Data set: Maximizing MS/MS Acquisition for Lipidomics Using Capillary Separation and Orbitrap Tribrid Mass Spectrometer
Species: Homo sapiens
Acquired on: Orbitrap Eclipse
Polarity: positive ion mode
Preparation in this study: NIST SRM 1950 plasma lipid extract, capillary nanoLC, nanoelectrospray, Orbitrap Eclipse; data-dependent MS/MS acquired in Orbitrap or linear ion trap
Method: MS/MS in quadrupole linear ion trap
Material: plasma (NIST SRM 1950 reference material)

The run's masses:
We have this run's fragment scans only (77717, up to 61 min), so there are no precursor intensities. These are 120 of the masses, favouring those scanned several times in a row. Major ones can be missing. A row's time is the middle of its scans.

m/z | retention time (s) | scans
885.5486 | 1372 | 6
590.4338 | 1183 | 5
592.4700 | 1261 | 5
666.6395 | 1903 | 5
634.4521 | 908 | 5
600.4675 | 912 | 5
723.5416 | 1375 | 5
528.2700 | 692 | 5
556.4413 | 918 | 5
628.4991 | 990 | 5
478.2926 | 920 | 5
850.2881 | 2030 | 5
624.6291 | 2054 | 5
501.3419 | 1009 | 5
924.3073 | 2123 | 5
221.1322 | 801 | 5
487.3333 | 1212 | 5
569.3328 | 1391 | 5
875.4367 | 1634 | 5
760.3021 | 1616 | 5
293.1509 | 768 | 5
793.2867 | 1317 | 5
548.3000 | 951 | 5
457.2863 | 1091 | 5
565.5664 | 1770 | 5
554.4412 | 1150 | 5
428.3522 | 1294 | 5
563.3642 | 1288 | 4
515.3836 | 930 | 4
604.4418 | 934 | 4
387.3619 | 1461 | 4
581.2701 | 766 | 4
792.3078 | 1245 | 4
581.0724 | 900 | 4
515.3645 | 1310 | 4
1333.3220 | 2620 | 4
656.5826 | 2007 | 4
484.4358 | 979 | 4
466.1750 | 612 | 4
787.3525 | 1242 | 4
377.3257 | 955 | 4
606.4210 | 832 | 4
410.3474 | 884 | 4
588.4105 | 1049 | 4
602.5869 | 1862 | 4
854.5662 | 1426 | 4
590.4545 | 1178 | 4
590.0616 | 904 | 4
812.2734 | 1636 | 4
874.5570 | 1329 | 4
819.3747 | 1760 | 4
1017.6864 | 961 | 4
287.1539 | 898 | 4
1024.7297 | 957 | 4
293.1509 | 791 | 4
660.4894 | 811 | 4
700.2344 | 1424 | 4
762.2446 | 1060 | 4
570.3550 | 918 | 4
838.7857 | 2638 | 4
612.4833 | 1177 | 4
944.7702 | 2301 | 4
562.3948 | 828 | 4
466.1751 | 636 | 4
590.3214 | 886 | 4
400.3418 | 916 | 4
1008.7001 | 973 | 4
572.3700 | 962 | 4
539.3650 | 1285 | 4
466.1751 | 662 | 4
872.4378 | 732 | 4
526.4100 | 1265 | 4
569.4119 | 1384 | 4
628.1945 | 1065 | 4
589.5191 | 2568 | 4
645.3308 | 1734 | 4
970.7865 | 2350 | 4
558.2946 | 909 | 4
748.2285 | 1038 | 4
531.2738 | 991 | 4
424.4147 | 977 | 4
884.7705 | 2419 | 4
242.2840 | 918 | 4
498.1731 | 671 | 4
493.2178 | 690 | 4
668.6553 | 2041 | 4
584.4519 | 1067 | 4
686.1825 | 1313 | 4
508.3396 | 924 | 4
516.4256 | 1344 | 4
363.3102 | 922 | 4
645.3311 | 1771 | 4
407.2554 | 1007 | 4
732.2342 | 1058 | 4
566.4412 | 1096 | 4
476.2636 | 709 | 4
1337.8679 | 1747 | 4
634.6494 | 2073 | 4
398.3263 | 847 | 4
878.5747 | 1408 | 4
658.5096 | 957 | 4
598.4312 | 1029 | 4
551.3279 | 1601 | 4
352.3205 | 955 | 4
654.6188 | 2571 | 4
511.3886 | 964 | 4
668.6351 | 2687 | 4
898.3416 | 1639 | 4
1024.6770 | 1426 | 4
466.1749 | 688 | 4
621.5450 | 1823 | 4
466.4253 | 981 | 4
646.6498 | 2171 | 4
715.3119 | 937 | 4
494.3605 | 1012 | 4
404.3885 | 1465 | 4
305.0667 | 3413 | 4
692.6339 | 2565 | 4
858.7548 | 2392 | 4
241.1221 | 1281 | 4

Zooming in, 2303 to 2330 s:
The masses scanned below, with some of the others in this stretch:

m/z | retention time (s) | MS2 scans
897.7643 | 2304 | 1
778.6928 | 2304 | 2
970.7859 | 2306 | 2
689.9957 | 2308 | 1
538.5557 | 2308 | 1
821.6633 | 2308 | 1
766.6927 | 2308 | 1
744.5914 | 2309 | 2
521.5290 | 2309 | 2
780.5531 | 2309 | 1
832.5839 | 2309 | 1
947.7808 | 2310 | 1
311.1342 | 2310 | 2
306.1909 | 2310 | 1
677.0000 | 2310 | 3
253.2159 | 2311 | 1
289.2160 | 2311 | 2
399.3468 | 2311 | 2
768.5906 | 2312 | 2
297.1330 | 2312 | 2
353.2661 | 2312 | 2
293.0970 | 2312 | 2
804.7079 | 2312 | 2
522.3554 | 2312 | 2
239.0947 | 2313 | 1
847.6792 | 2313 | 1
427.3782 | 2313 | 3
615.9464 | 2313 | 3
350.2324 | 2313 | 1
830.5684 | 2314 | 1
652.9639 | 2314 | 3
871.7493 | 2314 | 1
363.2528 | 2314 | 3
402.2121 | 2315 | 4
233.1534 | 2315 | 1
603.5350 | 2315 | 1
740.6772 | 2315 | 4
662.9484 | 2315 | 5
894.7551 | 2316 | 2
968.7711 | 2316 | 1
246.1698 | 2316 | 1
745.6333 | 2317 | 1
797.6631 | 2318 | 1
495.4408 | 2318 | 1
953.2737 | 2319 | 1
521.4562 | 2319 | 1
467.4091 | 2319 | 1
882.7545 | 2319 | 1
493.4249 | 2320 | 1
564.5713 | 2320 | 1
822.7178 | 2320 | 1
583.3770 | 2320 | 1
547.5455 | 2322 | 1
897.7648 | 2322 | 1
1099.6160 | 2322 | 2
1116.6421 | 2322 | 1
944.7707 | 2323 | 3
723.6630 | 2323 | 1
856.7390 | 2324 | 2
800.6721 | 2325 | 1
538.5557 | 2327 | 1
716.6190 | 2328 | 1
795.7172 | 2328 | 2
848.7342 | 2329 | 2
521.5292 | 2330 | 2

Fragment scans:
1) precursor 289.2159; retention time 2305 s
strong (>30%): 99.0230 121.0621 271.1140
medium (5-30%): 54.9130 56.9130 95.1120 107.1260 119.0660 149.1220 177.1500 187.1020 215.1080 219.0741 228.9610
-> Tentative composition C19H29O2+. Some main peaks are unassigned, so the spectrum may be mixed.

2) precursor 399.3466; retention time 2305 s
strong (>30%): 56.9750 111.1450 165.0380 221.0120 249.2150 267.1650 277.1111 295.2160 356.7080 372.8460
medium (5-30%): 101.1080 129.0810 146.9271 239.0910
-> Tentative composition C24H47O4+. Some main peaks are unassigned, so the spectrum may be mixed.

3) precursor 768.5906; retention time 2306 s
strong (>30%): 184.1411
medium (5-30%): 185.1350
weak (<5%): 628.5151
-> Composition C44H83NO7P+; not identified further. This scan alone may not settle the call. Some main peaks are unassigned, so the spectrum may be mixed.

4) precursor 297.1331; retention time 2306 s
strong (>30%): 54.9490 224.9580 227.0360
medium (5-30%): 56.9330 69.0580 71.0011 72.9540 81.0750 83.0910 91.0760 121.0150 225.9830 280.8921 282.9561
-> No formula scored well. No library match.

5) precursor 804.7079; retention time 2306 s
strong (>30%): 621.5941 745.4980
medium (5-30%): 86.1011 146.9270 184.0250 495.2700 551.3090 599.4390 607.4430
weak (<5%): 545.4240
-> Tentative composition C50H94NO6+.

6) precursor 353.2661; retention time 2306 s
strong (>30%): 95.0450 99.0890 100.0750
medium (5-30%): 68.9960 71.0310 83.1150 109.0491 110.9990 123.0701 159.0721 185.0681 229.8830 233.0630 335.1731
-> No formula scored well. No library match.

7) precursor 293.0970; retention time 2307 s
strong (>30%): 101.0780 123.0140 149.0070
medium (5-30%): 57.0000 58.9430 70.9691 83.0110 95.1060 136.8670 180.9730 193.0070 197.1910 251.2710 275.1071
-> Composition C19H14FO2+; not identified further. This scan alone may not settle the call. Some main peaks are unassigned, so the spectrum may be mixed.

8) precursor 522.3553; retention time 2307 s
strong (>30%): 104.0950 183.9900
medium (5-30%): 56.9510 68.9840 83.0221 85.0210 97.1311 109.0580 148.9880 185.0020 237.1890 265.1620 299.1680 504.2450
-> Tentative composition C26H53NO7P+. This scan alone may not settle the call. Some main peaks are unassigned, so the spectrum may be mixed.

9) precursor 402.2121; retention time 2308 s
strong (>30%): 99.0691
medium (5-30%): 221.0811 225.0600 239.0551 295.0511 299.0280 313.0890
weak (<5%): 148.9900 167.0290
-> Likely siloxane background ion. This scan alone may not settle the call. (p = 0.93)

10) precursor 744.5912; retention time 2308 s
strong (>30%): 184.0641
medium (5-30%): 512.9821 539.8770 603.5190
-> Tentative composition C42H83NO7P+. (p = 0.54) Likely class: Glycerophospholipids.

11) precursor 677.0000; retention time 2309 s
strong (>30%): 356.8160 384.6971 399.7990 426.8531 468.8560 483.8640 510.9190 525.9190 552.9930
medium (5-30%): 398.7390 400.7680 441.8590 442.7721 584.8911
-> Likely inorganic or metal-containing ion. (p = 0.65)

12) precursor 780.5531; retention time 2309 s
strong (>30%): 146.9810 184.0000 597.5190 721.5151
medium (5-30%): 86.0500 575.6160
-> Ion C42H80NNaO8P+, likely [M+Na]+ of C42H80NO8P; structure open. (p = 0.88) Likely class: Glycerophospholipids. This scan alone may not settle the call.

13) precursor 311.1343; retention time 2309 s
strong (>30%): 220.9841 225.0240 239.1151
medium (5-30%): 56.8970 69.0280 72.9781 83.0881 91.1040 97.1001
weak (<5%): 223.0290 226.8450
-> Likely siloxane background ion. This scan alone may not settle the call. (p = 0.93)

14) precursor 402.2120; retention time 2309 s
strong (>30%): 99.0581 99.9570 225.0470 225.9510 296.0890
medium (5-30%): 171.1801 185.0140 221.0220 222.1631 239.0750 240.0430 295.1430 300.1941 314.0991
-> Likely siloxane background ion. This scan alone may not settle the call. (p = 0.93)

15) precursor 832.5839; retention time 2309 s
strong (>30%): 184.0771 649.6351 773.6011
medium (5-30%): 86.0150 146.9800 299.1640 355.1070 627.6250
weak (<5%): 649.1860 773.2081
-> Assigned ions: 355.1070 C20H20O4P+, 299.1640 C19H23O3+. Tentative composition C48H83NO8P+.

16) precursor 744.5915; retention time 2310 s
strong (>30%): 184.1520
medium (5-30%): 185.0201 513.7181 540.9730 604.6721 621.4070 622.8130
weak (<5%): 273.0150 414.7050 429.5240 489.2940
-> Tentative composition C42H83NO7P+. This ion alone may not settle the call. Some main peaks are unassigned, so the spectrum may be mixed.

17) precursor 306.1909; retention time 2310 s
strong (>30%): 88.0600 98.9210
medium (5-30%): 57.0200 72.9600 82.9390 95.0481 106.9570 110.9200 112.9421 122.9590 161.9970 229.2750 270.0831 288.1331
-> No formula scored well. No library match.

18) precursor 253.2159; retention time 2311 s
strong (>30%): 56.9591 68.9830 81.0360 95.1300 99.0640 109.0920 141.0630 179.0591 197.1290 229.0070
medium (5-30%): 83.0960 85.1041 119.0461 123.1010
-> No formula scored well. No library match.

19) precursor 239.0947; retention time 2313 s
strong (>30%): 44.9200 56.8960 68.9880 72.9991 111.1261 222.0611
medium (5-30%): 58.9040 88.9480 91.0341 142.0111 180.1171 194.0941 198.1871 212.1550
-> No formula scored well. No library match.

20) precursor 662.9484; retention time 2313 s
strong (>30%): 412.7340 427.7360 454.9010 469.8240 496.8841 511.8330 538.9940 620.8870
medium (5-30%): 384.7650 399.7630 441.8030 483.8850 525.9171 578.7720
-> Likely inorganic or metal-containing ion. (p = 0.65)

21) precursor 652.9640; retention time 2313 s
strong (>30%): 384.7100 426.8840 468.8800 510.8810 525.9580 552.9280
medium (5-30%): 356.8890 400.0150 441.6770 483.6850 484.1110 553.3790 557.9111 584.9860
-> Likely inorganic or metal-containing ion. (p = 0.65)

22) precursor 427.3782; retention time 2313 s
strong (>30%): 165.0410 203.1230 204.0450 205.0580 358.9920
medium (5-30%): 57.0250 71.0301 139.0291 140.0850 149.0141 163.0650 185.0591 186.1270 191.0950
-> Composition C26H51O4+; not identified further. This scan alone may not settle the call. Some main peaks are unassigned, so the spectrum may be mixed.

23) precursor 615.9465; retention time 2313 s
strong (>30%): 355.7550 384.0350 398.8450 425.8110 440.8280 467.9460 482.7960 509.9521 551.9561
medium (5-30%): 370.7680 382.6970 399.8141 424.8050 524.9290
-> Likely inorganic or metal-containing ion. (p = 0.65)

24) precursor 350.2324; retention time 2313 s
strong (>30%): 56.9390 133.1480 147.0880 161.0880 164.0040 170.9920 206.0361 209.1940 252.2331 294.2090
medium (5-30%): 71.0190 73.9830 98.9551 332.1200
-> Tentative composition C20H32NO4+. This scan alone may not settle the call. Some main peaks are unassigned, so the spectrum may be mixed.

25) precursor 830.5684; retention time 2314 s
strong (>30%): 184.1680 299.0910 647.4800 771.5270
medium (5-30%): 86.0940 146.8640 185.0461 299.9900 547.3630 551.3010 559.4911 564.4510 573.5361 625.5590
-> A weak lead: PC 38:5, C46H82NO8P, [M+Na]+. This ion alone may not settle the call. (p = 0.65)

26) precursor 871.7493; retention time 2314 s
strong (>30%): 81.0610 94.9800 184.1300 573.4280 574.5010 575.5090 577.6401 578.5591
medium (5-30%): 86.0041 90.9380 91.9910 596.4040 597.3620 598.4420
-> Tentative composition C54H99N2O6+. This ion alone may not settle the call. Some main peaks are unassigned, so the spectrum may be mixed.

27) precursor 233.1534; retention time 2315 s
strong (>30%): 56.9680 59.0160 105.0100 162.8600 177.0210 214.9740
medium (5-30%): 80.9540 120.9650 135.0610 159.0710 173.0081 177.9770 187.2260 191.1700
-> No formula scored well. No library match.

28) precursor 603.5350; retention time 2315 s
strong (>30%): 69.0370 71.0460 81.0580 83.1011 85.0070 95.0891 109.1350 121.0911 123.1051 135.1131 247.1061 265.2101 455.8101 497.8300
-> Tentative composition C39H71O4+.

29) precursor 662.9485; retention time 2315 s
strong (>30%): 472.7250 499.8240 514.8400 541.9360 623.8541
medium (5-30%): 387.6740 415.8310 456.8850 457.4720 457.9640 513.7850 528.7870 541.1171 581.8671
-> Likely inorganic or metal-containing ion. (p = 0.65)

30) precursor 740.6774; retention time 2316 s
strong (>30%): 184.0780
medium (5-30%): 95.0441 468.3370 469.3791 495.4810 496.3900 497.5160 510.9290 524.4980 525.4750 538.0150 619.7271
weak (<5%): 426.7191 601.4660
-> Tentative composition C45H90NO6+. Some main peaks are unassigned, so the spectrum may be mixed.

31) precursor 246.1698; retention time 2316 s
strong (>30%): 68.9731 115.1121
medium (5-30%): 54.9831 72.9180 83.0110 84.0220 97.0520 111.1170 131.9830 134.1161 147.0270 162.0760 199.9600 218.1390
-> Assigned product ions: 218.1390 C10H20NO4+, 162.0760 C6H12NO4+, 115.1121 C7H15O+, 111.1170 C8H15+. Composition C12H24NO4+; not identified further. (p = 0.95)

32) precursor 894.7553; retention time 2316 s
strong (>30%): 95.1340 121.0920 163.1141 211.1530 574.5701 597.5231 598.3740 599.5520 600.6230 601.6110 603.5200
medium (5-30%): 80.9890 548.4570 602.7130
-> Fragment formulas: 599.5520 C44H71+, 597.5231 C40H69O3+. Composition C57H100NO6+; not identified further.

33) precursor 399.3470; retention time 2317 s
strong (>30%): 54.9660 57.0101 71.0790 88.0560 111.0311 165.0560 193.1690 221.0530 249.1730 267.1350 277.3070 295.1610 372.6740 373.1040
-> No formula scored well. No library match.

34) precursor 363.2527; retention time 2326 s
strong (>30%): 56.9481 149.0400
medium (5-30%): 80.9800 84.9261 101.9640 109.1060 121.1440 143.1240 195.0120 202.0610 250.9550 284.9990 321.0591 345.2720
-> Composition C22H35O4+; not identified further. This scan alone may not settle the call.

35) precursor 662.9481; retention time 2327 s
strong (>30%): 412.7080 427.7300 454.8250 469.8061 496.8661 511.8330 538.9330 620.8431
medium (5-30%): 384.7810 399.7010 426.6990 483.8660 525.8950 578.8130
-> Likely inorganic or metal-containing ion. (p = 0.65)

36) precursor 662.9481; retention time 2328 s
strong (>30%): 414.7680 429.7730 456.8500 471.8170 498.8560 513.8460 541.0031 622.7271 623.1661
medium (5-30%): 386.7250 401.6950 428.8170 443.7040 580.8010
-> Likely inorganic or metal-containing ion. (p = 0.65)

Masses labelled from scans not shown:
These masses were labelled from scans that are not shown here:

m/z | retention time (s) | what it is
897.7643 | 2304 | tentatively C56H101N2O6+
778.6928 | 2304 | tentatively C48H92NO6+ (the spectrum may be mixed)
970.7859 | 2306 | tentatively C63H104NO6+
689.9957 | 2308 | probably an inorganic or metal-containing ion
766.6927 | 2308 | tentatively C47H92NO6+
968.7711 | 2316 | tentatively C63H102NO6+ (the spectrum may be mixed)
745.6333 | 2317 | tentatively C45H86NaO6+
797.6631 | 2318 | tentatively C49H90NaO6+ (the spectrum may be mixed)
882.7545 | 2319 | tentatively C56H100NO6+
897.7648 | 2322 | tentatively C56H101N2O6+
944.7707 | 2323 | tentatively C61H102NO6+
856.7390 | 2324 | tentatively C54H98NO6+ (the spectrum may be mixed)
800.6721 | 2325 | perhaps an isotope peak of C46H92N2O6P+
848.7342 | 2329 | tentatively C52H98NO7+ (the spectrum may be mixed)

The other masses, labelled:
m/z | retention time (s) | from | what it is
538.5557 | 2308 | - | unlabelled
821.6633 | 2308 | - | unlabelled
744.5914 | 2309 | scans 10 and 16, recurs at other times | tentatively C42H83NO7P+ (perhaps background, or a peak's tail)
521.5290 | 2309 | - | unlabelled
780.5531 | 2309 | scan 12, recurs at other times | probably C42H80NO8P [M+Na]+ (perhaps background, or a peak's tail)
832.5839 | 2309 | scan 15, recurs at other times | tentatively C48H83NO8P+ (perhaps background, or a peak's tail)
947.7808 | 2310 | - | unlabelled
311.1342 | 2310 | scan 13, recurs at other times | probably a siloxane background ion (perhaps background, or a peak's tail)
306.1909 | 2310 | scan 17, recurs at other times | unlabelled (perhaps background, or a peak's tail)
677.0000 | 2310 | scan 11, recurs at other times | probably an inorganic or metal-containing ion (perhaps background, or a peak's tail)
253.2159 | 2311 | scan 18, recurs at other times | unlabelled (perhaps background, or a peak's tail)
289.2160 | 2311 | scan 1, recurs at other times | tentatively C19H29O2+ (the spectrum may be mixed) (perhaps background, or a peak's tail)
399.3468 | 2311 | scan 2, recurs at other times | tentatively C24H47O4+ (the spectrum may be mixed) (perhaps background, or a peak's tail)
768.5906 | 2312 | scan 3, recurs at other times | probably C44H83NO7P+ (the spectrum may be mixed) (perhaps background, or a peak's tail)
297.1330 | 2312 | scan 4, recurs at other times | unlabelled (perhaps background, or a peak's tail)
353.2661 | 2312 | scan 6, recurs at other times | unlabelled (perhaps background, or a peak's tail)
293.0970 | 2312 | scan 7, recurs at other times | probably C19H14FO2+ (the spectrum may be mixed) (perhaps background, or a peak's tail)
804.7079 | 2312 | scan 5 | tentatively C50H94NO6+
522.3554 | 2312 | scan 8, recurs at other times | tentatively C26H53NO7P+ (the spectrum may be mixed) (perhaps background, or a peak's tail)
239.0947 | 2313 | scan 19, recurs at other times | unlabelled (perhaps background, or a peak's tail)
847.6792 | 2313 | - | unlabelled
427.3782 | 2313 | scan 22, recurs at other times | probably C26H51O4+ (the spectrum may be mixed) (perhaps background, or a peak's tail)
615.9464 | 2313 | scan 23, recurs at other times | probably an inorganic or metal-containing ion (perhaps background, or a peak's tail)
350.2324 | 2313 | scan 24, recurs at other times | tentatively C20H32NO4+ (the spectrum may be mixed) (perhaps background, or a peak's tail)
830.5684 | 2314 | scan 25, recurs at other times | tentatively PC 38:5, C46H82NO8P [M+Na]+ (perhaps background, or a peak's tail)
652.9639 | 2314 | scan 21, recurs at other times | probably an inorganic or metal-containing ion (perhaps background, or a peak's tail)
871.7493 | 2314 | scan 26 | tentatively C54H99N2O6+ (the spectrum may be mixed)
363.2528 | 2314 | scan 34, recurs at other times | probably C22H35O4+ (perhaps background, or a peak's tail)
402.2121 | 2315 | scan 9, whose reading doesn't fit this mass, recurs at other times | unlabelled (perhaps background, or a peak's tail)
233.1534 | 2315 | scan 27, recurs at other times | unlabelled (perhaps background, or a peak's tail)
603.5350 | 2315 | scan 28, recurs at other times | tentatively C39H71O4+ (perhaps background, or a peak's tail)
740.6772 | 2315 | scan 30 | tentatively C45H90NO6+ (the spectrum may be mixed)
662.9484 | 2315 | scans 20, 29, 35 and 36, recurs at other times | probably an inorganic or metal-containing ion (perhaps background, or a peak's tail)
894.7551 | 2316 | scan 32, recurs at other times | probably C57H100NO6+ (perhaps background, or a peak's tail)
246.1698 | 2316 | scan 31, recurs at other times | C12H24NO4+ (perhaps background, or a peak's tail)
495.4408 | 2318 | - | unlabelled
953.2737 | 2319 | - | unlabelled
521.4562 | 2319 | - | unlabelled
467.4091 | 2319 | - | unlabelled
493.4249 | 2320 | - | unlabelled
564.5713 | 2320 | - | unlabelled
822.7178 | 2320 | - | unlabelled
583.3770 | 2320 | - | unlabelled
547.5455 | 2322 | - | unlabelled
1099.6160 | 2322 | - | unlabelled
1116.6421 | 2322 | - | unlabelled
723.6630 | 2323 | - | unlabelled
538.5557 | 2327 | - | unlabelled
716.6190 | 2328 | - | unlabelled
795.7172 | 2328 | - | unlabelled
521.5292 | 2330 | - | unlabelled